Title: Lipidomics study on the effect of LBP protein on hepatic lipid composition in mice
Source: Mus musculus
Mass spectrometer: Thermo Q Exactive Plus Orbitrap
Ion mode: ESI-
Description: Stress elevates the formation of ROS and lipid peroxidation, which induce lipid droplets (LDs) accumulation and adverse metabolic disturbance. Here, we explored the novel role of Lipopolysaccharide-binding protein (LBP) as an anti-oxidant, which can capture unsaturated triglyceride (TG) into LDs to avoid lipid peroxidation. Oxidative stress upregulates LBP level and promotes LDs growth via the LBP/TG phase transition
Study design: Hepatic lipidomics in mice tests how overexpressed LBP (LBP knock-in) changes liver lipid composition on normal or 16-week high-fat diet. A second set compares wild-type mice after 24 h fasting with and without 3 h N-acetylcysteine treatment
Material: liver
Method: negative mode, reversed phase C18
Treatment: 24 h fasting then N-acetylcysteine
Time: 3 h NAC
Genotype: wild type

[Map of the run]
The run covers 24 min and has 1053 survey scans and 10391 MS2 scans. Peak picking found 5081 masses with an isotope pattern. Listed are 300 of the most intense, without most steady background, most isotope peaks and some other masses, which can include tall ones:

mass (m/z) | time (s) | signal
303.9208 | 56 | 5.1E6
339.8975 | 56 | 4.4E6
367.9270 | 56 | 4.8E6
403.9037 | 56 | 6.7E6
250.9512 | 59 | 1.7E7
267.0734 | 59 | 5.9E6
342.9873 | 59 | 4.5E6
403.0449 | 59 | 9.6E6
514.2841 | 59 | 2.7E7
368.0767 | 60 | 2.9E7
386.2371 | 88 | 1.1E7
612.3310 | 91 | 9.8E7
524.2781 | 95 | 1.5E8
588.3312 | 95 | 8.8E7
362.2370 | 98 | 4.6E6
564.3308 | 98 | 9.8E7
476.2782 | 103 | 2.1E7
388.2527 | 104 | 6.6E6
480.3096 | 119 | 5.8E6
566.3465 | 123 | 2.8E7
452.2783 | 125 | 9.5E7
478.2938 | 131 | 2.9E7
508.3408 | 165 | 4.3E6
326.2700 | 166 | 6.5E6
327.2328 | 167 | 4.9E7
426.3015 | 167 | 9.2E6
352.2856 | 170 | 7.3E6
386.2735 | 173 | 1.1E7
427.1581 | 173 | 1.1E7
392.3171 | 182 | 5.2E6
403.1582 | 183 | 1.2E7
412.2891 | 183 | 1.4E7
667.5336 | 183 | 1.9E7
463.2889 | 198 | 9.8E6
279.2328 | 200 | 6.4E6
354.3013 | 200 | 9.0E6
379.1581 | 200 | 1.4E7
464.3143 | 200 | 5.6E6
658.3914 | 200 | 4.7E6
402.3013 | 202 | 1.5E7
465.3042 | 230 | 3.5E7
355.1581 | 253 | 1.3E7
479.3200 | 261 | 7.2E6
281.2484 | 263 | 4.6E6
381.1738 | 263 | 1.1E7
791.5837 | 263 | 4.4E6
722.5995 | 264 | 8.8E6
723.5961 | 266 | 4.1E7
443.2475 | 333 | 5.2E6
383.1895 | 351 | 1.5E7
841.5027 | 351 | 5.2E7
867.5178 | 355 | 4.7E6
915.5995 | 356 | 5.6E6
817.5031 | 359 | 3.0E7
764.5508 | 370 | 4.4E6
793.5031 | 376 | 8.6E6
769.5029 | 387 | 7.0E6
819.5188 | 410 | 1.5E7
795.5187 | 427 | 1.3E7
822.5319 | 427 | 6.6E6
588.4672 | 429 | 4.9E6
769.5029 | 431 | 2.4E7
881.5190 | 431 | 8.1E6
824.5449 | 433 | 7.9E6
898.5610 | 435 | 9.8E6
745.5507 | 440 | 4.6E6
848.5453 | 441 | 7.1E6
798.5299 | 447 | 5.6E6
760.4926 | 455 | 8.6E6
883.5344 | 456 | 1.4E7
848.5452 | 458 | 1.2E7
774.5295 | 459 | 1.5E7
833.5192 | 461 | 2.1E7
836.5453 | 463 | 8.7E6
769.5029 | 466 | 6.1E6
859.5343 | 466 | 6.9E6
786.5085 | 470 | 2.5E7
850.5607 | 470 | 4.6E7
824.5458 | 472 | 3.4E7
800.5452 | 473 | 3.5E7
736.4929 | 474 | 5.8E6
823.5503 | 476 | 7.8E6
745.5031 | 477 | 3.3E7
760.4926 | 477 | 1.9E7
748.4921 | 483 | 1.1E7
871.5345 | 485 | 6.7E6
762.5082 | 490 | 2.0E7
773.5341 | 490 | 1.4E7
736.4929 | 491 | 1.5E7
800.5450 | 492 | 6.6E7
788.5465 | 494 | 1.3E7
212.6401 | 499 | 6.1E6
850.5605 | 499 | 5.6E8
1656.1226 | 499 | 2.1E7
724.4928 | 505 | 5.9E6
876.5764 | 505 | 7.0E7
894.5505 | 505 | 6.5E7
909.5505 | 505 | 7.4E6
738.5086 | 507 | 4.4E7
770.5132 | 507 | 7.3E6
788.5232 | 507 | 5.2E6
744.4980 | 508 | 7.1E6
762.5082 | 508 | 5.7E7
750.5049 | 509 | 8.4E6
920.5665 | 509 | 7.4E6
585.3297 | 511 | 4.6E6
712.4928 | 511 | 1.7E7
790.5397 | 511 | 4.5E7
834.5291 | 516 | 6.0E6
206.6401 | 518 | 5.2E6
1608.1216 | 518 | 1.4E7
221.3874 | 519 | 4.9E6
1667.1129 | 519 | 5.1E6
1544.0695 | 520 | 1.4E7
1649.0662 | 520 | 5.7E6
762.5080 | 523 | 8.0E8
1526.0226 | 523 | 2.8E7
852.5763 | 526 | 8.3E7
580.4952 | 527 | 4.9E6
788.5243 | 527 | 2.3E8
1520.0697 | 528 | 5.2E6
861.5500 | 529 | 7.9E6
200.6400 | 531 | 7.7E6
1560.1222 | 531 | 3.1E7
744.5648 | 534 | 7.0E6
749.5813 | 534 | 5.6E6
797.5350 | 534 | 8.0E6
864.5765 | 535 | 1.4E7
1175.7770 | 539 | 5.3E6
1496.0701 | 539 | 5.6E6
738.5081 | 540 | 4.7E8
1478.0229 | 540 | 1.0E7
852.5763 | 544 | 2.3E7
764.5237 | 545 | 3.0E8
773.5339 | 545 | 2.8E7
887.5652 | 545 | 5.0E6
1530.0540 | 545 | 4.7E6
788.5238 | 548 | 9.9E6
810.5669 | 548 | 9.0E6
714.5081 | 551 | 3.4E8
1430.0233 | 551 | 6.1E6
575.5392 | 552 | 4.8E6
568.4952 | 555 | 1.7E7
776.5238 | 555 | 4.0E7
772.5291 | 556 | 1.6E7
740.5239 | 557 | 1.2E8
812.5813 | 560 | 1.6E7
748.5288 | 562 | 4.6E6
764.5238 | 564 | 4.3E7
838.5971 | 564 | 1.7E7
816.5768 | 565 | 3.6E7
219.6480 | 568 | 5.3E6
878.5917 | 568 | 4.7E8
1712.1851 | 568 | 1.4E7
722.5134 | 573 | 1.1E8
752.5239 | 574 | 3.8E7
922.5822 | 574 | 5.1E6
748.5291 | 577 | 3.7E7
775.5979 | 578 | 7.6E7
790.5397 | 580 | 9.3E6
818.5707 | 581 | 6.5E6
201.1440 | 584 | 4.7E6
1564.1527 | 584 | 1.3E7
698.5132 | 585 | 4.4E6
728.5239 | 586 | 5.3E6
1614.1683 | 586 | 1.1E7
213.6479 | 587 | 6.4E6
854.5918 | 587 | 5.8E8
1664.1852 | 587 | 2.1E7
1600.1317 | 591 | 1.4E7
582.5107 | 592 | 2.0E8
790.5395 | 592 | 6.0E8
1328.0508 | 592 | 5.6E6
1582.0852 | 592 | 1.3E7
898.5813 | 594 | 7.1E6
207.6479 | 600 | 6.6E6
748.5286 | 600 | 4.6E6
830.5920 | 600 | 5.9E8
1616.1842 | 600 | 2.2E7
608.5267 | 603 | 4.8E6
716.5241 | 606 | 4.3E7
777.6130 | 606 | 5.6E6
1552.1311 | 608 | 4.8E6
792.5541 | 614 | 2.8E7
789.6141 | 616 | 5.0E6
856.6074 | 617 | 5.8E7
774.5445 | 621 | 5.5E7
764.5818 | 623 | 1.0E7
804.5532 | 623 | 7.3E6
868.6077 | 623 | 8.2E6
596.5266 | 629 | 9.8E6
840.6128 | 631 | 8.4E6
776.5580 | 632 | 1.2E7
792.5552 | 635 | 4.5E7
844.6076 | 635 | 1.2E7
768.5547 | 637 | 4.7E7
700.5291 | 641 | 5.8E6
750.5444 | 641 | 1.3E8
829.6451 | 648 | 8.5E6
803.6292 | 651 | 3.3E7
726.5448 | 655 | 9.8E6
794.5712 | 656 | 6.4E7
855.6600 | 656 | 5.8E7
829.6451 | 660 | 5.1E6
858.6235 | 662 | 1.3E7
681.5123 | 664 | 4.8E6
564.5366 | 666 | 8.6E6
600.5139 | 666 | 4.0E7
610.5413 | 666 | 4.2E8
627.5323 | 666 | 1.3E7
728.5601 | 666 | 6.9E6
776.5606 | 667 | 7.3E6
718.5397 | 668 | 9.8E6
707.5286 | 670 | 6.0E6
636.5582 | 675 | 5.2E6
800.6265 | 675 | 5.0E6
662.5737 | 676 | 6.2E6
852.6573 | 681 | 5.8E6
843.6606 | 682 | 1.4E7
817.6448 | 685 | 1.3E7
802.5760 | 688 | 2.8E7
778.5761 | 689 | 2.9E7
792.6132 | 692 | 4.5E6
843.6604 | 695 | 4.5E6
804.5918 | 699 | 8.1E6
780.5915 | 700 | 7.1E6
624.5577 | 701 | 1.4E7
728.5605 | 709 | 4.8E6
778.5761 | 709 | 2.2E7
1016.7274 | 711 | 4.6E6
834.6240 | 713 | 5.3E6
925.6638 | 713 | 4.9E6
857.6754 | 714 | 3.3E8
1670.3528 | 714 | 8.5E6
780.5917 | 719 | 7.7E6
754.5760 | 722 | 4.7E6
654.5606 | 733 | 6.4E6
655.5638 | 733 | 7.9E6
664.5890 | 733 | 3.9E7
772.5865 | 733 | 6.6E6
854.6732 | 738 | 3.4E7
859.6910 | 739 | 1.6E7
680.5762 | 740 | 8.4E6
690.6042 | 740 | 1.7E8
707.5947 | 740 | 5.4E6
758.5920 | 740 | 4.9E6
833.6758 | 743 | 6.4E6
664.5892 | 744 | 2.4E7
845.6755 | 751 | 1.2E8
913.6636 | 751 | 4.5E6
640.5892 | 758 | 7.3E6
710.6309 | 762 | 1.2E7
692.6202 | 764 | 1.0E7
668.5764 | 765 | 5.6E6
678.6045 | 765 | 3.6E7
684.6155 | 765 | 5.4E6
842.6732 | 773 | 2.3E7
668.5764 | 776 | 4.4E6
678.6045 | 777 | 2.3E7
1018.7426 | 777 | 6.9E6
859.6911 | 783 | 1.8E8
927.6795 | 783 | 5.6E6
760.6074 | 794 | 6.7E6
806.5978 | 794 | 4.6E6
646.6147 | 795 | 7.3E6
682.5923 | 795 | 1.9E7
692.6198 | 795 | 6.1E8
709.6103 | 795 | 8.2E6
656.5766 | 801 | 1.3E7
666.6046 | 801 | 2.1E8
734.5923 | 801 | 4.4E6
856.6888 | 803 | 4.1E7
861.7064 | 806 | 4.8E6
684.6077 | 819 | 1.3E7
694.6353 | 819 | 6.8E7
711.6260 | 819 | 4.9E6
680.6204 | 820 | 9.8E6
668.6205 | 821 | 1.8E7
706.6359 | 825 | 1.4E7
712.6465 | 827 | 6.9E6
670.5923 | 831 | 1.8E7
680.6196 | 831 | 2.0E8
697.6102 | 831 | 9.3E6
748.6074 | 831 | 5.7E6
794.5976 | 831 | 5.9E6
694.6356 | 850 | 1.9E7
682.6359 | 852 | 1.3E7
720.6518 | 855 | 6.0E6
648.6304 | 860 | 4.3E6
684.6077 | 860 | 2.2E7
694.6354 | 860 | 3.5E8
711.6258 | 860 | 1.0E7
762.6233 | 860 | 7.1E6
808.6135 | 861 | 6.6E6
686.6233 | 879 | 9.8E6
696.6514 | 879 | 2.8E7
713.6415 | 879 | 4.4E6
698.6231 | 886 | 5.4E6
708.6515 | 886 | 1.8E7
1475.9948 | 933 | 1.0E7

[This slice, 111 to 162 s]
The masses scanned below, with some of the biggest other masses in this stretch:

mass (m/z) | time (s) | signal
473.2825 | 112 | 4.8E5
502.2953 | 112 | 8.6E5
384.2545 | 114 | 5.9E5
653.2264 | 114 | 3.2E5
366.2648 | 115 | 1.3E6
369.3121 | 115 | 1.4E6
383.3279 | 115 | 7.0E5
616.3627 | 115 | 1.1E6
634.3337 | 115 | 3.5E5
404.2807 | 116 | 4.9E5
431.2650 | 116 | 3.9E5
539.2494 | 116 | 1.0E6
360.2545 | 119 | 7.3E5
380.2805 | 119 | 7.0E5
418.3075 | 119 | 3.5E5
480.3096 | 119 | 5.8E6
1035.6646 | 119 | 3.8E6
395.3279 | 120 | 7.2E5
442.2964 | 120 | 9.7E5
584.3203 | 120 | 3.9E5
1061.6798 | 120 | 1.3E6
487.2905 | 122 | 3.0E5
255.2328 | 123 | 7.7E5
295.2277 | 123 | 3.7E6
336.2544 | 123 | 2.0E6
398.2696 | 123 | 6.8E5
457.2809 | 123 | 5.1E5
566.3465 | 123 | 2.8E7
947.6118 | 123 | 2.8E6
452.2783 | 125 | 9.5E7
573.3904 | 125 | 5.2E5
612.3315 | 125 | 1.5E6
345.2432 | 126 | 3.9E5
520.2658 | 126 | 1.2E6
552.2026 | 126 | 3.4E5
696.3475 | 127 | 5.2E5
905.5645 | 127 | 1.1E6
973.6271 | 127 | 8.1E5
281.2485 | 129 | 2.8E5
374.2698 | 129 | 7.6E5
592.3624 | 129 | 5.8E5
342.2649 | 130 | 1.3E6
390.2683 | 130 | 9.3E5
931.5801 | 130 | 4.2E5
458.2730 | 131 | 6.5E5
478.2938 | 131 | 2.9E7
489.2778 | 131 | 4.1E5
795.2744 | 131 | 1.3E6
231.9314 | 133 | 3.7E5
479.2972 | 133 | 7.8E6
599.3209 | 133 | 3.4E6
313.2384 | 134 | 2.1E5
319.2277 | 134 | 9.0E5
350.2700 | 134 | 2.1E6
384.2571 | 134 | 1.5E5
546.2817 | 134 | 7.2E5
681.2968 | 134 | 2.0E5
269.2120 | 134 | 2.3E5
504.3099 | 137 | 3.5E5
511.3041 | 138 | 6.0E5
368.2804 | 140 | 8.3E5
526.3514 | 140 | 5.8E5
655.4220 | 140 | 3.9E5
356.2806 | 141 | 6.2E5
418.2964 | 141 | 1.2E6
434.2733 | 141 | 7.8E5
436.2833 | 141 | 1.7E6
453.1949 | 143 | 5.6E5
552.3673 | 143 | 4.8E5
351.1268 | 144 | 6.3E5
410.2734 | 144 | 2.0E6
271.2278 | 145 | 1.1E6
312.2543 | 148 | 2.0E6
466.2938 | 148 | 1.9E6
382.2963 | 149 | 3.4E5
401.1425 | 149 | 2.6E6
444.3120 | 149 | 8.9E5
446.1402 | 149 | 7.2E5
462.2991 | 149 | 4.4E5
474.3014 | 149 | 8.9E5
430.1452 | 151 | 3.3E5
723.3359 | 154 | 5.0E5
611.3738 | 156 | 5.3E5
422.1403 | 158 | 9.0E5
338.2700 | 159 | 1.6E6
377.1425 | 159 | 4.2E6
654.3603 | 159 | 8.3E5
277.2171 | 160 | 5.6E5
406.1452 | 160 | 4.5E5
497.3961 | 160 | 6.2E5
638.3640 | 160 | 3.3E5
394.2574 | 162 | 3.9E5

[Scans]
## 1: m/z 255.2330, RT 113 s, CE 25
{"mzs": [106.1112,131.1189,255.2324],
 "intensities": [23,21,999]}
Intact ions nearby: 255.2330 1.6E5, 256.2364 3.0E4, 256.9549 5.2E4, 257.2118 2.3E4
Ion formula probably C16H31O2-. This scan alone may not settle the call.

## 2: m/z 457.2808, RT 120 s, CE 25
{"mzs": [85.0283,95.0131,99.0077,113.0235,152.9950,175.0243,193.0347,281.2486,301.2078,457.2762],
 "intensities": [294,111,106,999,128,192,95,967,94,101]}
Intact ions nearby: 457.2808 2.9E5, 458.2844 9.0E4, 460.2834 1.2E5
Ion C24H41O8-, likely [M-H]- of C24H42O8; structure open. (p = 0.78).
Fragment ions: 457.2762 precursor | 281.2486 C18H33O2- | 193.0347 C6H9O7- | 175.0243 C6H7O6- | 113.0235 C5H5O3- | 99.0077 C4H3O3- | 95.0131 C5H3O2-

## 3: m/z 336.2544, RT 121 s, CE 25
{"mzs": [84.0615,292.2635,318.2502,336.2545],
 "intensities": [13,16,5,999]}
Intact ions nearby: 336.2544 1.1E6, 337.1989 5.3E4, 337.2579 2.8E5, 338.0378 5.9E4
Ion C20H34NO3-, likely [M-H]- of C20H35NO3; structure open.

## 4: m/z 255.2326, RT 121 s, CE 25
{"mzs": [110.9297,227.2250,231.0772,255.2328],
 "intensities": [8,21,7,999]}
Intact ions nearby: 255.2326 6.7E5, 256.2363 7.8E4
Ion formula probably C16H31O2-. This scan alone may not settle the call.

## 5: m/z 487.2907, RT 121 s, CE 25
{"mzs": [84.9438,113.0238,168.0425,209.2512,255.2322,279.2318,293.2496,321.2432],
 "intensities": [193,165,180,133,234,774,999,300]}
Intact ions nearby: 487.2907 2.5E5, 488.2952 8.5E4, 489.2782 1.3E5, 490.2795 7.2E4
Ion C25H43O9-, likely [M+HCOO]- of C24H42O7; structure open. (p = 0.94).
Fragment ions: 321.2432 C20H33O3- | 279.2318 C18H31O2- | 255.2322 C16H31O2- | 168.0425 C8H8O4-• | 113.0238 C5H5O3-

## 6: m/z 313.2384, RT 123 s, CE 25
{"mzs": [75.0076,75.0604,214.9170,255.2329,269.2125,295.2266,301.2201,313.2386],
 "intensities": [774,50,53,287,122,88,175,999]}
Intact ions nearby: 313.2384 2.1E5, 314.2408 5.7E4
Ion C18H33O4-, likely [M-H]- of C18H34O4; structure open.

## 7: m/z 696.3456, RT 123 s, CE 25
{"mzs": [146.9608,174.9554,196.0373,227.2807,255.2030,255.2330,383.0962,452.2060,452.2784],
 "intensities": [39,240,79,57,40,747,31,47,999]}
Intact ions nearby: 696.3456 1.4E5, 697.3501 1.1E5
Candidate ion formulas, none certain: C39H49F3N3O3S-, score 0.10.

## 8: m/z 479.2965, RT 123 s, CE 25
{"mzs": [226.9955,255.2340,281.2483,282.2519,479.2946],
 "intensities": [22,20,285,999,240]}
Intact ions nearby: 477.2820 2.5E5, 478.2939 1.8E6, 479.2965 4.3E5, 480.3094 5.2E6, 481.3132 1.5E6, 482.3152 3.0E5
The ion is C23H45NO7P-. The selected precursor is its M+1 isotope peak.

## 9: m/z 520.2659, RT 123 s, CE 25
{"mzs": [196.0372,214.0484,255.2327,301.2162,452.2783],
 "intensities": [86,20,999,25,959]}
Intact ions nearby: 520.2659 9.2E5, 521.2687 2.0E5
A weak lead: LPE 16:0, C21H44NO7P, [M-H+HCOONa]-. This ion alone may not settle the call. (p = 0.62).
Fragment ions: 452.2783 C21H43NO7P- loss of CHNaO2 | 255.2327 C16H31O2-

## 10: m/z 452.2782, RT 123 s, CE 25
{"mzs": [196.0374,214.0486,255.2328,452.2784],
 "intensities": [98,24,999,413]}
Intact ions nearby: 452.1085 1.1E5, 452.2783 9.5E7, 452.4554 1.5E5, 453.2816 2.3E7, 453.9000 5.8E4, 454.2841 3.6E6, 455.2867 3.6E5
Comes out with scan 9, and the two masses fit one molecule, C21H44NO7P, as [M-H+HCOONa]- there and [M-H]- here. Likely the lipid LPE 16:0 (C21H44NO7P, [M-H]-). (p = 0.78).
Fragment ions: 452.2784 precursor | 255.2328 C16H31O2- | 196.0374 C5H11NO5P-

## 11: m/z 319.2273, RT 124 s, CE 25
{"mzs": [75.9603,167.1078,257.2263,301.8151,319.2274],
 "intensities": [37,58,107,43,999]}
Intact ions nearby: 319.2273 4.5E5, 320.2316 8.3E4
Ion formula probably C20H31O3-. (p = 0.52).
Fragment ions: 319.2274 precursor | 257.2263 C19H29- loss of CH2O3 | 167.1078 C10H15O2-

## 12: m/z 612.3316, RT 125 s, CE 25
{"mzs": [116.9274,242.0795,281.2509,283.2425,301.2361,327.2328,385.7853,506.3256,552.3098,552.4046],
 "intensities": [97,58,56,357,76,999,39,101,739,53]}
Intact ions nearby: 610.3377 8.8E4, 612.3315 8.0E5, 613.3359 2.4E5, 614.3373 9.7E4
The ion is C31H51NO9P-. (p = 0.99). Likely class: Glycerophospholipids.
Fragment ions: 552.3098 C29H47NO7P- loss of C2H4O2 | 327.2328 C22H31O2- | 283.2425 C21H31- | 242.0795 C7H17NO6P-

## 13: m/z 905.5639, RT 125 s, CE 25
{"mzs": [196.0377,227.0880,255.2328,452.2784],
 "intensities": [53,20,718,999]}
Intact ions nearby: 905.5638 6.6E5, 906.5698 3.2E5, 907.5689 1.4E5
Elutes with scan 10, and the two masses fit one molecule, C21H44NO7P, as [M-H]- there and [2M-H]- here. So this ion is probably C42H87N2O14P2-.
Fragment ions: 452.2784 C21H43NO7P- | 255.2328 C16H31O2- | 196.0377 C5H11NO5P-

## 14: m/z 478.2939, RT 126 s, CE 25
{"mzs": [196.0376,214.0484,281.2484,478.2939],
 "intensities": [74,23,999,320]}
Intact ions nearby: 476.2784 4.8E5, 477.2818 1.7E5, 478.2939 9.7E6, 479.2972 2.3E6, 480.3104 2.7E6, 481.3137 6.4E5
A weak lead: LPE 18:1, C23H46NO7P, [M-H]-. (p = 0.56).
Fragment ions: 478.2939 precursor | 281.2484 C18H33O2- | 196.0376 C5H11NO5P-

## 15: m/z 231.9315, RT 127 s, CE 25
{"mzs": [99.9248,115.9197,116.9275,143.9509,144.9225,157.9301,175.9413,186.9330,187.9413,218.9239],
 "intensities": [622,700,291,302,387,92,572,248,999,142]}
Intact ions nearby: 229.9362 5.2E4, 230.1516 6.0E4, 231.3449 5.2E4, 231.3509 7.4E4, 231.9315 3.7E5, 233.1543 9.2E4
Likely inorganic or metal-containing ion. (p = 0.80)

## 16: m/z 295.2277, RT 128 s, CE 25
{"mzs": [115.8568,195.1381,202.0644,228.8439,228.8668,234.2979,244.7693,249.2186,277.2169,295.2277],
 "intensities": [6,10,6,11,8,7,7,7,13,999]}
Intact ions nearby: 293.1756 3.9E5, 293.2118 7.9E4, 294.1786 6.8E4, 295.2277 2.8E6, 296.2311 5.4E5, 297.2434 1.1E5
The ion is C18H31O3-.

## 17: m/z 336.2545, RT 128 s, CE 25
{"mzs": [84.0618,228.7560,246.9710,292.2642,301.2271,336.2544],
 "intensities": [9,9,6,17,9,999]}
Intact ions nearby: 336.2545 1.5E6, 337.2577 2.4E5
Ion formula probably C20H34NO3-.

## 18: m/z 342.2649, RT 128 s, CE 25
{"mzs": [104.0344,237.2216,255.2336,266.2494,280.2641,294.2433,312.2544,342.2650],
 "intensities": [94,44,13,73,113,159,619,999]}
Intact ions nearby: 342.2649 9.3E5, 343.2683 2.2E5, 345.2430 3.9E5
Likely Ser-C16:0, CCCCCCCCCCCCCCCC(=O)NC(CO)C(=O)O or a close isomer (C19H37NO4, [M-H]-). (p = 0.79). Likely class: Carboxylic acids and derivatives.
Fragment ions: 342.2650 precursor | 312.2544 C18H34NO3- loss of CH2O | 294.2433 C18H32NO2- loss of CH4O2 | 280.2641 C18H34NO- loss of CH2O3 | 266.2494 C17H32NO- loss of C2H4O3 | 237.2216 C16H29O- | 104.0344 C3H6NO3-

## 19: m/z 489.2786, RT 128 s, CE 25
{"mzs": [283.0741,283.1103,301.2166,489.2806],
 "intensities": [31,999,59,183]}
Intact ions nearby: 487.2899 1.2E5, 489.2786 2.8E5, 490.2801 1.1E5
Ion formula probably C28H42O5P-. This scan alone may not settle the call. (p = 0.80).
Fragment ions: 489.2806 precursor | 301.2166 C20H29O2- | 283.1103 C14H20O4P-

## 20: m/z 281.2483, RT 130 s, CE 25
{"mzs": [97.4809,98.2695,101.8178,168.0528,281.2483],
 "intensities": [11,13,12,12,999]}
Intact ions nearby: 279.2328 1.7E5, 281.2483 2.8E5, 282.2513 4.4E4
Ion formula probably C18H33O2-. This scan alone may not settle the call.

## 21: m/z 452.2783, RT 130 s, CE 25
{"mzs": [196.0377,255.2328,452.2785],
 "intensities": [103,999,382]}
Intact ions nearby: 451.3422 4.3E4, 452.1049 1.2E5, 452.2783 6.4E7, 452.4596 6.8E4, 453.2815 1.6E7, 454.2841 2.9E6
Elutes with scan 9, and the two masses fit one molecule, C21H44NO7P, as [M-H+HCOONa]- there and [M-H]- here. Likely the lipid LPE 16:0 (C21H44NO7P, [M-H]-). (p = 0.78).
Fragment ions: 452.2785 precursor | 255.2328 C16H31O2- | 196.0377 C5H11NO5P-

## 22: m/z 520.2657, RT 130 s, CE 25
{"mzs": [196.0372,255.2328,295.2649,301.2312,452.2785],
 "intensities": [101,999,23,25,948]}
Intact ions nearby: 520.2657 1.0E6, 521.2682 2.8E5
Elutes with scan 10, and together they fit one molecule, C21H44NO7P, as [M-H]- there and [M-H+HCOONa]- here. Likely the lipid LPE 16:0 (C21H44NO7P, [M-H+HCOONa]-). This ion alone may not settle the call. (p = 0.71).
Fragment ions: 452.2785 C21H43NO7P- loss of CHNaO2 | 255.2328 C16H31O2-

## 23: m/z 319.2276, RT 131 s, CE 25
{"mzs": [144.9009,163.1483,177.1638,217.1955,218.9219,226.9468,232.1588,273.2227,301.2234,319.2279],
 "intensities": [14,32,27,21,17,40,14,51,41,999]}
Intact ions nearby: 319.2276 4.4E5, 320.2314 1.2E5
Ion formula probably C20H31O3-.

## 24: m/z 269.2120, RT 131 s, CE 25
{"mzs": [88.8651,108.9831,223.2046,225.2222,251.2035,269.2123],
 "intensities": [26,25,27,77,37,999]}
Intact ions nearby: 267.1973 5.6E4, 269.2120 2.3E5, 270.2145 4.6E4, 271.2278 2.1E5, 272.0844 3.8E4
The ion is C16H29O3-.

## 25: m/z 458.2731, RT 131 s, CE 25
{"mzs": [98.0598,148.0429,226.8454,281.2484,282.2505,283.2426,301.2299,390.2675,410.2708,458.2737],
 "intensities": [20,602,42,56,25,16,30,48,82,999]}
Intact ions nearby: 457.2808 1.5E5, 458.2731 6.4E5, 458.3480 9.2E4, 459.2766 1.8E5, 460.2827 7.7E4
Ion C27H40NO3S-, likely [M-H]- of C27H41NO3S; structure open. (p = 0.83). Likely class: Carboxylic acids and derivatives.
Fragment ions: 458.2737 precursor | 410.2708 C26H36NO3- loss of CH4S | 281.2484 C18H33O2- | 148.0429 C5H10NO2S-

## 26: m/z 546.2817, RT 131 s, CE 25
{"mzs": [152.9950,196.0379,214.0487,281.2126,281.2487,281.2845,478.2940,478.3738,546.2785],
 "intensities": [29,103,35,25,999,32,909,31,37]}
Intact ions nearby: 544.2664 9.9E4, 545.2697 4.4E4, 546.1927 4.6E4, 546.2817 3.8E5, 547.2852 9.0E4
Comes out with scan 14, and the two masses fit one molecule, C23H46NO7P, as [M-H]- there and [M-H+HCOONa]- here. That would make the ion C24H46NNaO9P-.
Fragment ions: 546.2785 precursor | 478.2940 C23H45NO7P- loss of CHNaO2 | 281.2487 C18H33O2-

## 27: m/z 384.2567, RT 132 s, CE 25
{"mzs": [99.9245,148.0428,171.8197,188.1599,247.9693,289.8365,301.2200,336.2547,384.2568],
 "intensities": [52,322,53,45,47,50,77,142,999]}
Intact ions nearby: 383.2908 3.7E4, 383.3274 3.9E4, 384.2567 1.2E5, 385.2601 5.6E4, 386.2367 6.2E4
A weak lead: FA 16:1 amide of methionine, C21H39NO3S, [M-H]-. This scan alone may not settle the call. (p = 0.54).
Fragment ions: 384.2568 precursor | 336.2547 C20H34NO3- loss of CH4S | 301.2200 C17H33O2S- loss of C4H5NO | 148.0428 C5H10NO2S-

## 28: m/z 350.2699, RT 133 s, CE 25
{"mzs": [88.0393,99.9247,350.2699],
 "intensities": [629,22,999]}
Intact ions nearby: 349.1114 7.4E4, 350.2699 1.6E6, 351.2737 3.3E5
Ion formula probably C21H36NO3-.

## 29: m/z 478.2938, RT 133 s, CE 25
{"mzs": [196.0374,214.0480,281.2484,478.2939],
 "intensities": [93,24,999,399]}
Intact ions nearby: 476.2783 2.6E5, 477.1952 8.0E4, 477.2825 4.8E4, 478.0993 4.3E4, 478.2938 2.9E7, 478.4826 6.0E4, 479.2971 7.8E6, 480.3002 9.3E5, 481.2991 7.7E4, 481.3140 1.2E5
A weak lead: LPE 18:1, C23H46NO7P, [M-H]-. (p = 0.56).
Fragment ions: 478.2939 precursor | 281.2484 C18H33O2- | 196.0374 C5H11NO5P-

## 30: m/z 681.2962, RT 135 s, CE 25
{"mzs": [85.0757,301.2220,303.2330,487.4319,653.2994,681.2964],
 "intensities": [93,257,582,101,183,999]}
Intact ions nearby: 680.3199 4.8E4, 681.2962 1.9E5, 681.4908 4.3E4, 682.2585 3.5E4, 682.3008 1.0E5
Candidate ion formulas, none certain: C34H51O10P2-, score 0.40. Losses from the precursor: CO to 653.2994.

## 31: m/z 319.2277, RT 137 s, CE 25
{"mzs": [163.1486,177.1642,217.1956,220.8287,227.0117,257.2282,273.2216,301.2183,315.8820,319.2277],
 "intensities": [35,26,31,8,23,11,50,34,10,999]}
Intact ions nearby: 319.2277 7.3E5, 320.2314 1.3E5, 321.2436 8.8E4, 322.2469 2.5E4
The ion is C20H31O3-. (p = 1.00).
Fragment ions: 319.2277 precursor | 273.2216 C19H29O- loss of CH2O2 | 217.1956 C16H25- | 177.1642 C13H21- | 163.1486 C12H19-

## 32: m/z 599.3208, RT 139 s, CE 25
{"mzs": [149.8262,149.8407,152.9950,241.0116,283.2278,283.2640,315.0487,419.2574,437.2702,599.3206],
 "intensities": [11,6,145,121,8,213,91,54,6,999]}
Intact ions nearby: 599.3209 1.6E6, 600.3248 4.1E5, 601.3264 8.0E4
Fragments are those of a lysophosphatidylinositol. Mass fits LPI 18:0, C27H53O12P, as [M-H]-.
Fragment ions: 599.3206 precursor | 419.2574 C21H40O6P- | 315.0487 C9H16O10P- | 283.2640 C18H35O2- | 241.0116 C6H10O8P- | 152.9950 C3H6O5P-

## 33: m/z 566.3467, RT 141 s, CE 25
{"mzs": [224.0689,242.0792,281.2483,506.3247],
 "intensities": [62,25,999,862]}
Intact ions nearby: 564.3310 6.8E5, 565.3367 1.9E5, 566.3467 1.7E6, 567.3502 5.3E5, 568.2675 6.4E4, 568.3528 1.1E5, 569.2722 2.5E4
Ion C27H53NO9P-, likely [M+HCOO]- of C26H52NO7P; structure open. (p = 0.99). Likely class: Glycerophospholipids.
Fragment ions: 506.3247 C25H49NO7P- loss of C2H4O2 | 281.2483 C18H33O2- | 224.0689 C7H15NO5P-

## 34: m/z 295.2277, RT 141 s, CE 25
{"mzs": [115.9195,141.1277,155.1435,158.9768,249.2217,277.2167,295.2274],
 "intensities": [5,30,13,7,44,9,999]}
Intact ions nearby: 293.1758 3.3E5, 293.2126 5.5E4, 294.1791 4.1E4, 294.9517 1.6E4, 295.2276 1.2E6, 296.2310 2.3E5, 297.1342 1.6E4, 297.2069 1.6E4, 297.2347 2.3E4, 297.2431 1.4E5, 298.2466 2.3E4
The ion is C18H31O3-. (p = 0.99). Likely class: Fatty Acyls.
Fragment ions: 295.2274 precursor | 277.2167 C18H29O2- loss of H2O | 249.2217 C17H29O- loss of CH2O2 | 155.1435 C10H19O- | 141.1277 C9H17O-

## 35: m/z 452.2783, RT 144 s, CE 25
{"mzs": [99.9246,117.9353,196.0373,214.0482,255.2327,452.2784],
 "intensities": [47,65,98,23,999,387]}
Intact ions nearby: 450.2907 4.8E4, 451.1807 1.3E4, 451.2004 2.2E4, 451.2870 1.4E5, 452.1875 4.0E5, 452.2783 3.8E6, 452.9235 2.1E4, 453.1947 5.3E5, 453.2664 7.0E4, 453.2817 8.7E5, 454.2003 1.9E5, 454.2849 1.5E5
This mass peaks at the same time as that of scan 9, and the two masses fit one molecule, C21H44NO7P, as [M-H+HCOONa]- there and [M-H]- here. Level 3: LPE 16:0 | C21H44NO7P | [M-H]-.
Fragment ions: 452.2784 precursor | 255.2327 C16H31O2- | 196.0373 C5H11NO5P-

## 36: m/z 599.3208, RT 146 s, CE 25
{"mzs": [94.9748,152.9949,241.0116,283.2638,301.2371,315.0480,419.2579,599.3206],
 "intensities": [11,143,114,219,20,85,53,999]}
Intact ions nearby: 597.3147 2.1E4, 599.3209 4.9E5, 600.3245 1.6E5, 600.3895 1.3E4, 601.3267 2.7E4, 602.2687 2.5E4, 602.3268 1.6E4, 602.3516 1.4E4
LPI 18:0, C27H53O12P, [M-H]- (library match). Belongs to lysophosphatidylinositol.
Fragment ions: 599.3206 precursor | 315.0480 C9H16O10P- | 283.2638 C18H35O2- | 241.0116 C6H10O8P- | 152.9949 C3H6O5P-

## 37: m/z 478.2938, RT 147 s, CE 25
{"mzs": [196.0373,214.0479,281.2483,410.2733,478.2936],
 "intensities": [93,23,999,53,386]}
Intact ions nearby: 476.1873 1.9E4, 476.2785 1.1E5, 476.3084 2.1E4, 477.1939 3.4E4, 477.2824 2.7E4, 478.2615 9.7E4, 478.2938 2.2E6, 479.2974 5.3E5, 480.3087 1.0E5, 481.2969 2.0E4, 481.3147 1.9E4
lysophosphatidylethanolamine; LPE 18:1; C23H46NO7P; [M-H]-.
Fragment ions: 478.2936 precursor | 281.2483 C18H33O2- | 196.0373 C5H11NO5P-

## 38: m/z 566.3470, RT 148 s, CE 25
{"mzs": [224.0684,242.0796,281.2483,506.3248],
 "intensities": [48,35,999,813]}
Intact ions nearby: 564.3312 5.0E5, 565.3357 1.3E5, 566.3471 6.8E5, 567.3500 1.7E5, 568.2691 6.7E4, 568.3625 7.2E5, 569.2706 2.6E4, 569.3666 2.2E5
Level 3: LPC 18:1 | C26H52NO7P | [M+HCOO]-.
Fragment ions: 506.3248 C25H49NO7P- loss of C2H4O2 | 281.2483 C18H33O2- | 224.0684 C7H15NO5P-

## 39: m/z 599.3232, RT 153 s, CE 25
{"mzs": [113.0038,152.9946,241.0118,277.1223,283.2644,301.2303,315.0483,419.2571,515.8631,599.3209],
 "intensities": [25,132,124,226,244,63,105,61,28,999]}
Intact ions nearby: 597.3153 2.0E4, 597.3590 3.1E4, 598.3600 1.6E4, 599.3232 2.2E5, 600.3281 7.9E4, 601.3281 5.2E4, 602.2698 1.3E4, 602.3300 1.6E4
The ion is C27H52O12P-. (p = 1.00). Likely class: Glycerophospholipids.
Fragment ions: 599.3209 precursor | 419.2571 C21H40O6P- | 315.0483 C9H16O10P- | 283.2644 C18H35O2- | 277.1223 C19H17O2- | 241.0118 C6H10O8P-

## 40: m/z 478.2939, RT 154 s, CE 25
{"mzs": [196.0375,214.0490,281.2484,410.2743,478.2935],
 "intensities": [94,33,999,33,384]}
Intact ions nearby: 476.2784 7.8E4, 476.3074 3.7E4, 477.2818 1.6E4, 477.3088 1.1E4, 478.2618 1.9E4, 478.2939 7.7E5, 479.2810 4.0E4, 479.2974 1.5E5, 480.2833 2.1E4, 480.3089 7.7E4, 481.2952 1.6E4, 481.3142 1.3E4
Fragments are those of a lysophosphatidylethanolamine. Mass fits LPE 18:1, C23H46NO7P, as [M-H]-.
Fragment ions: 478.2935 precursor | 281.2484 C18H33O2- | 196.0375 C5H11NO5P-

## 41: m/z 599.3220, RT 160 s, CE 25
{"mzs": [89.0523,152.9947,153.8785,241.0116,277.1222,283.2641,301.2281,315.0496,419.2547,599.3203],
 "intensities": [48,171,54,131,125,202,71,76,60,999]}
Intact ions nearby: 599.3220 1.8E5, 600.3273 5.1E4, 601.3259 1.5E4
lysophosphatidylinositol; LPI 18:0; C27H53O12P; [M-H]-. Branching and the place of the chain on the backbone are not determined.
Fragment ions: 599.3203 precursor | 283.2641 C18H35O2- | 241.0116 C6H10O8P-

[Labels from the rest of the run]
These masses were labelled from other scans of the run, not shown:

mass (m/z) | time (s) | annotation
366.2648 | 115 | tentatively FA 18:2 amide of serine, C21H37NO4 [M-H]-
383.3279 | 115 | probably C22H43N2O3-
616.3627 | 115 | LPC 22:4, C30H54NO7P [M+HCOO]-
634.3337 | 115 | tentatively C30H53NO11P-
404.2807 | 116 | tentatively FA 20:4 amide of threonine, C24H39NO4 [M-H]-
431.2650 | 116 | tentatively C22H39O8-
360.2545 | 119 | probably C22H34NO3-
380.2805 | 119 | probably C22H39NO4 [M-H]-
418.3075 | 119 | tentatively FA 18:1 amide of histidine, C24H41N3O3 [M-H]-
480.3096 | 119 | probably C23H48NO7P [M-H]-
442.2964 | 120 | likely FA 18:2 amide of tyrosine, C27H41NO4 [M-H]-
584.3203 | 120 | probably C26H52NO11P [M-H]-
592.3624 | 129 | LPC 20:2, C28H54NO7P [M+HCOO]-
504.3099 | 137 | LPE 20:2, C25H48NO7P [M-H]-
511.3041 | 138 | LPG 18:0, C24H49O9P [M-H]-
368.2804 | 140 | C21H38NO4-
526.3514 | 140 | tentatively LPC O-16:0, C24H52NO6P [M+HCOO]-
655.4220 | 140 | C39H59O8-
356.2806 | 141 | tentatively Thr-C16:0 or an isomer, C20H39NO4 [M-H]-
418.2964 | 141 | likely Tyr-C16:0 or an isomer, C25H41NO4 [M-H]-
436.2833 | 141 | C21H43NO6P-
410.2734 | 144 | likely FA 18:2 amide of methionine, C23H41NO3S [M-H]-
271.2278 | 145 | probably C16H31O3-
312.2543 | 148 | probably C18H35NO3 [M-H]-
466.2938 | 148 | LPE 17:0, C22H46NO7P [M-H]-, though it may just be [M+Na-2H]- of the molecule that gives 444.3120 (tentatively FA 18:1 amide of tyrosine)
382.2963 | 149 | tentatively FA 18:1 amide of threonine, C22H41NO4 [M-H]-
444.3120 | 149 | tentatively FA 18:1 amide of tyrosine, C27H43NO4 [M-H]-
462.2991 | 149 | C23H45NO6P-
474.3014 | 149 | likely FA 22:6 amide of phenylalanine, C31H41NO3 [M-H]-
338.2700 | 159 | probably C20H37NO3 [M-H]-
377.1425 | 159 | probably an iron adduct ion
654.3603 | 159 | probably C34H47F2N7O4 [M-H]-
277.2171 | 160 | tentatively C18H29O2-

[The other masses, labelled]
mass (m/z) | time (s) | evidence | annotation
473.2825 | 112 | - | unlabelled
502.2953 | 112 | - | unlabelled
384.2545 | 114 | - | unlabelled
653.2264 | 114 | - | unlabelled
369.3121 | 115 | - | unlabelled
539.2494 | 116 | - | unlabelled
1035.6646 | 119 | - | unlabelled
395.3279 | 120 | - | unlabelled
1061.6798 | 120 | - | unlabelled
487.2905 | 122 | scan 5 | probably C24H42O7 [M+HCOO]-
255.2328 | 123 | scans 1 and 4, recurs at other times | tentatively C16H31O2- (perhaps background, or a peak's tail)
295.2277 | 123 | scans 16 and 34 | probably C18H31O3-
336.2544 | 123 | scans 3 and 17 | probably C20H35NO3 [M-H]-
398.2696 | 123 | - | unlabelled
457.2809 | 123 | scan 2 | probably C24H42O8 [M-H]-
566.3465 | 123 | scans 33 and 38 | LPC 18:1, C26H52NO7P [M+HCOO]-
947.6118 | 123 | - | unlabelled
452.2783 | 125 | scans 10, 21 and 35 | likely LPE 16:0, C21H44NO7P [M-H]-
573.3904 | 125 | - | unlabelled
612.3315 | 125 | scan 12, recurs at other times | C31H51NO9P- (perhaps background, or a peak's tail)
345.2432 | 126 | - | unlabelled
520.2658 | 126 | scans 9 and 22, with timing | probably [M-H+HCOONa]- of the molecule that gives 452.2783 (likely LPE 16:0)
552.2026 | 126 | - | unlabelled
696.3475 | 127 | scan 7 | unlabelled
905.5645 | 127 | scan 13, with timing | probably [2M-H]- of the molecule that gives 452.2783 (likely LPE 16:0)
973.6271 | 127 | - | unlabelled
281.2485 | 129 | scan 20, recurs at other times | tentatively C18H33O2- (perhaps background, or a peak's tail)
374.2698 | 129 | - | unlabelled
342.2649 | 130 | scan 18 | likely Ser-C16:0 or an isomer, C19H37NO4 [M-H]-
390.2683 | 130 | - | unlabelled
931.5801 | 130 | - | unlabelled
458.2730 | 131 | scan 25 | probably C27H41NO3S [M-H]-
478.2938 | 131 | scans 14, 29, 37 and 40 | LPE 18:1, C23H46NO7P [M-H]-
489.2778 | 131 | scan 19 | tentatively C28H42O5P-
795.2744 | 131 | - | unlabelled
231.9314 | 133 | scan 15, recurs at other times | probably an inorganic or metal-containing ion (perhaps background, or a peak's tail)
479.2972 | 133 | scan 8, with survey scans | probably an isotope peak of 478.2938
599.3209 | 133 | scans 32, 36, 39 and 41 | LPI 18:0, C27H53O12P [M-H]-
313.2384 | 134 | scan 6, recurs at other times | probably C18H34O4 [M-H]- (perhaps background, or a peak's tail)
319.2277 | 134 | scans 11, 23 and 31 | tentatively C20H31O3-
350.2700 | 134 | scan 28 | tentatively C21H36NO3-
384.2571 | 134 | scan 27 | tentatively FA 16:1 amide of methionine, C21H39NO3S [M-H]-
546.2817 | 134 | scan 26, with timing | probably [M-H+HCOONa]- of the molecule that gives 478.2938 (LPE 18:1)
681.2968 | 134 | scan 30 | unlabelled
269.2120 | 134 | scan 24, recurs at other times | probably C16H29O3- (perhaps background, or a peak's tail)
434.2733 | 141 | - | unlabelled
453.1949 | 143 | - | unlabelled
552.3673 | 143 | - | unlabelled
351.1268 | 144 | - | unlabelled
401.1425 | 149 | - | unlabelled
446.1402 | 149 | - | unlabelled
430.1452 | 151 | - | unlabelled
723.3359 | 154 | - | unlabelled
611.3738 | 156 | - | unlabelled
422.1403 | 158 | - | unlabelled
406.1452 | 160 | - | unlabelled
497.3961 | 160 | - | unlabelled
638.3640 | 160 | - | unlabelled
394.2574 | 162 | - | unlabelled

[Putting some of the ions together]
- At 125 s, 3 masses probably come from one molecule, likely LPE 16:0 (C21H44NO7P): 452.2783 [M-H]-, 520.2658 [M-H+HCOONa]- and 905.5645 [2M-H]-.
- At 131 s, 2 masses probably come from one molecule, LPE 18:1 (C23H46NO7P): 478.2938 [M-H]- and 546.2817 [M-H+HCOONa]-.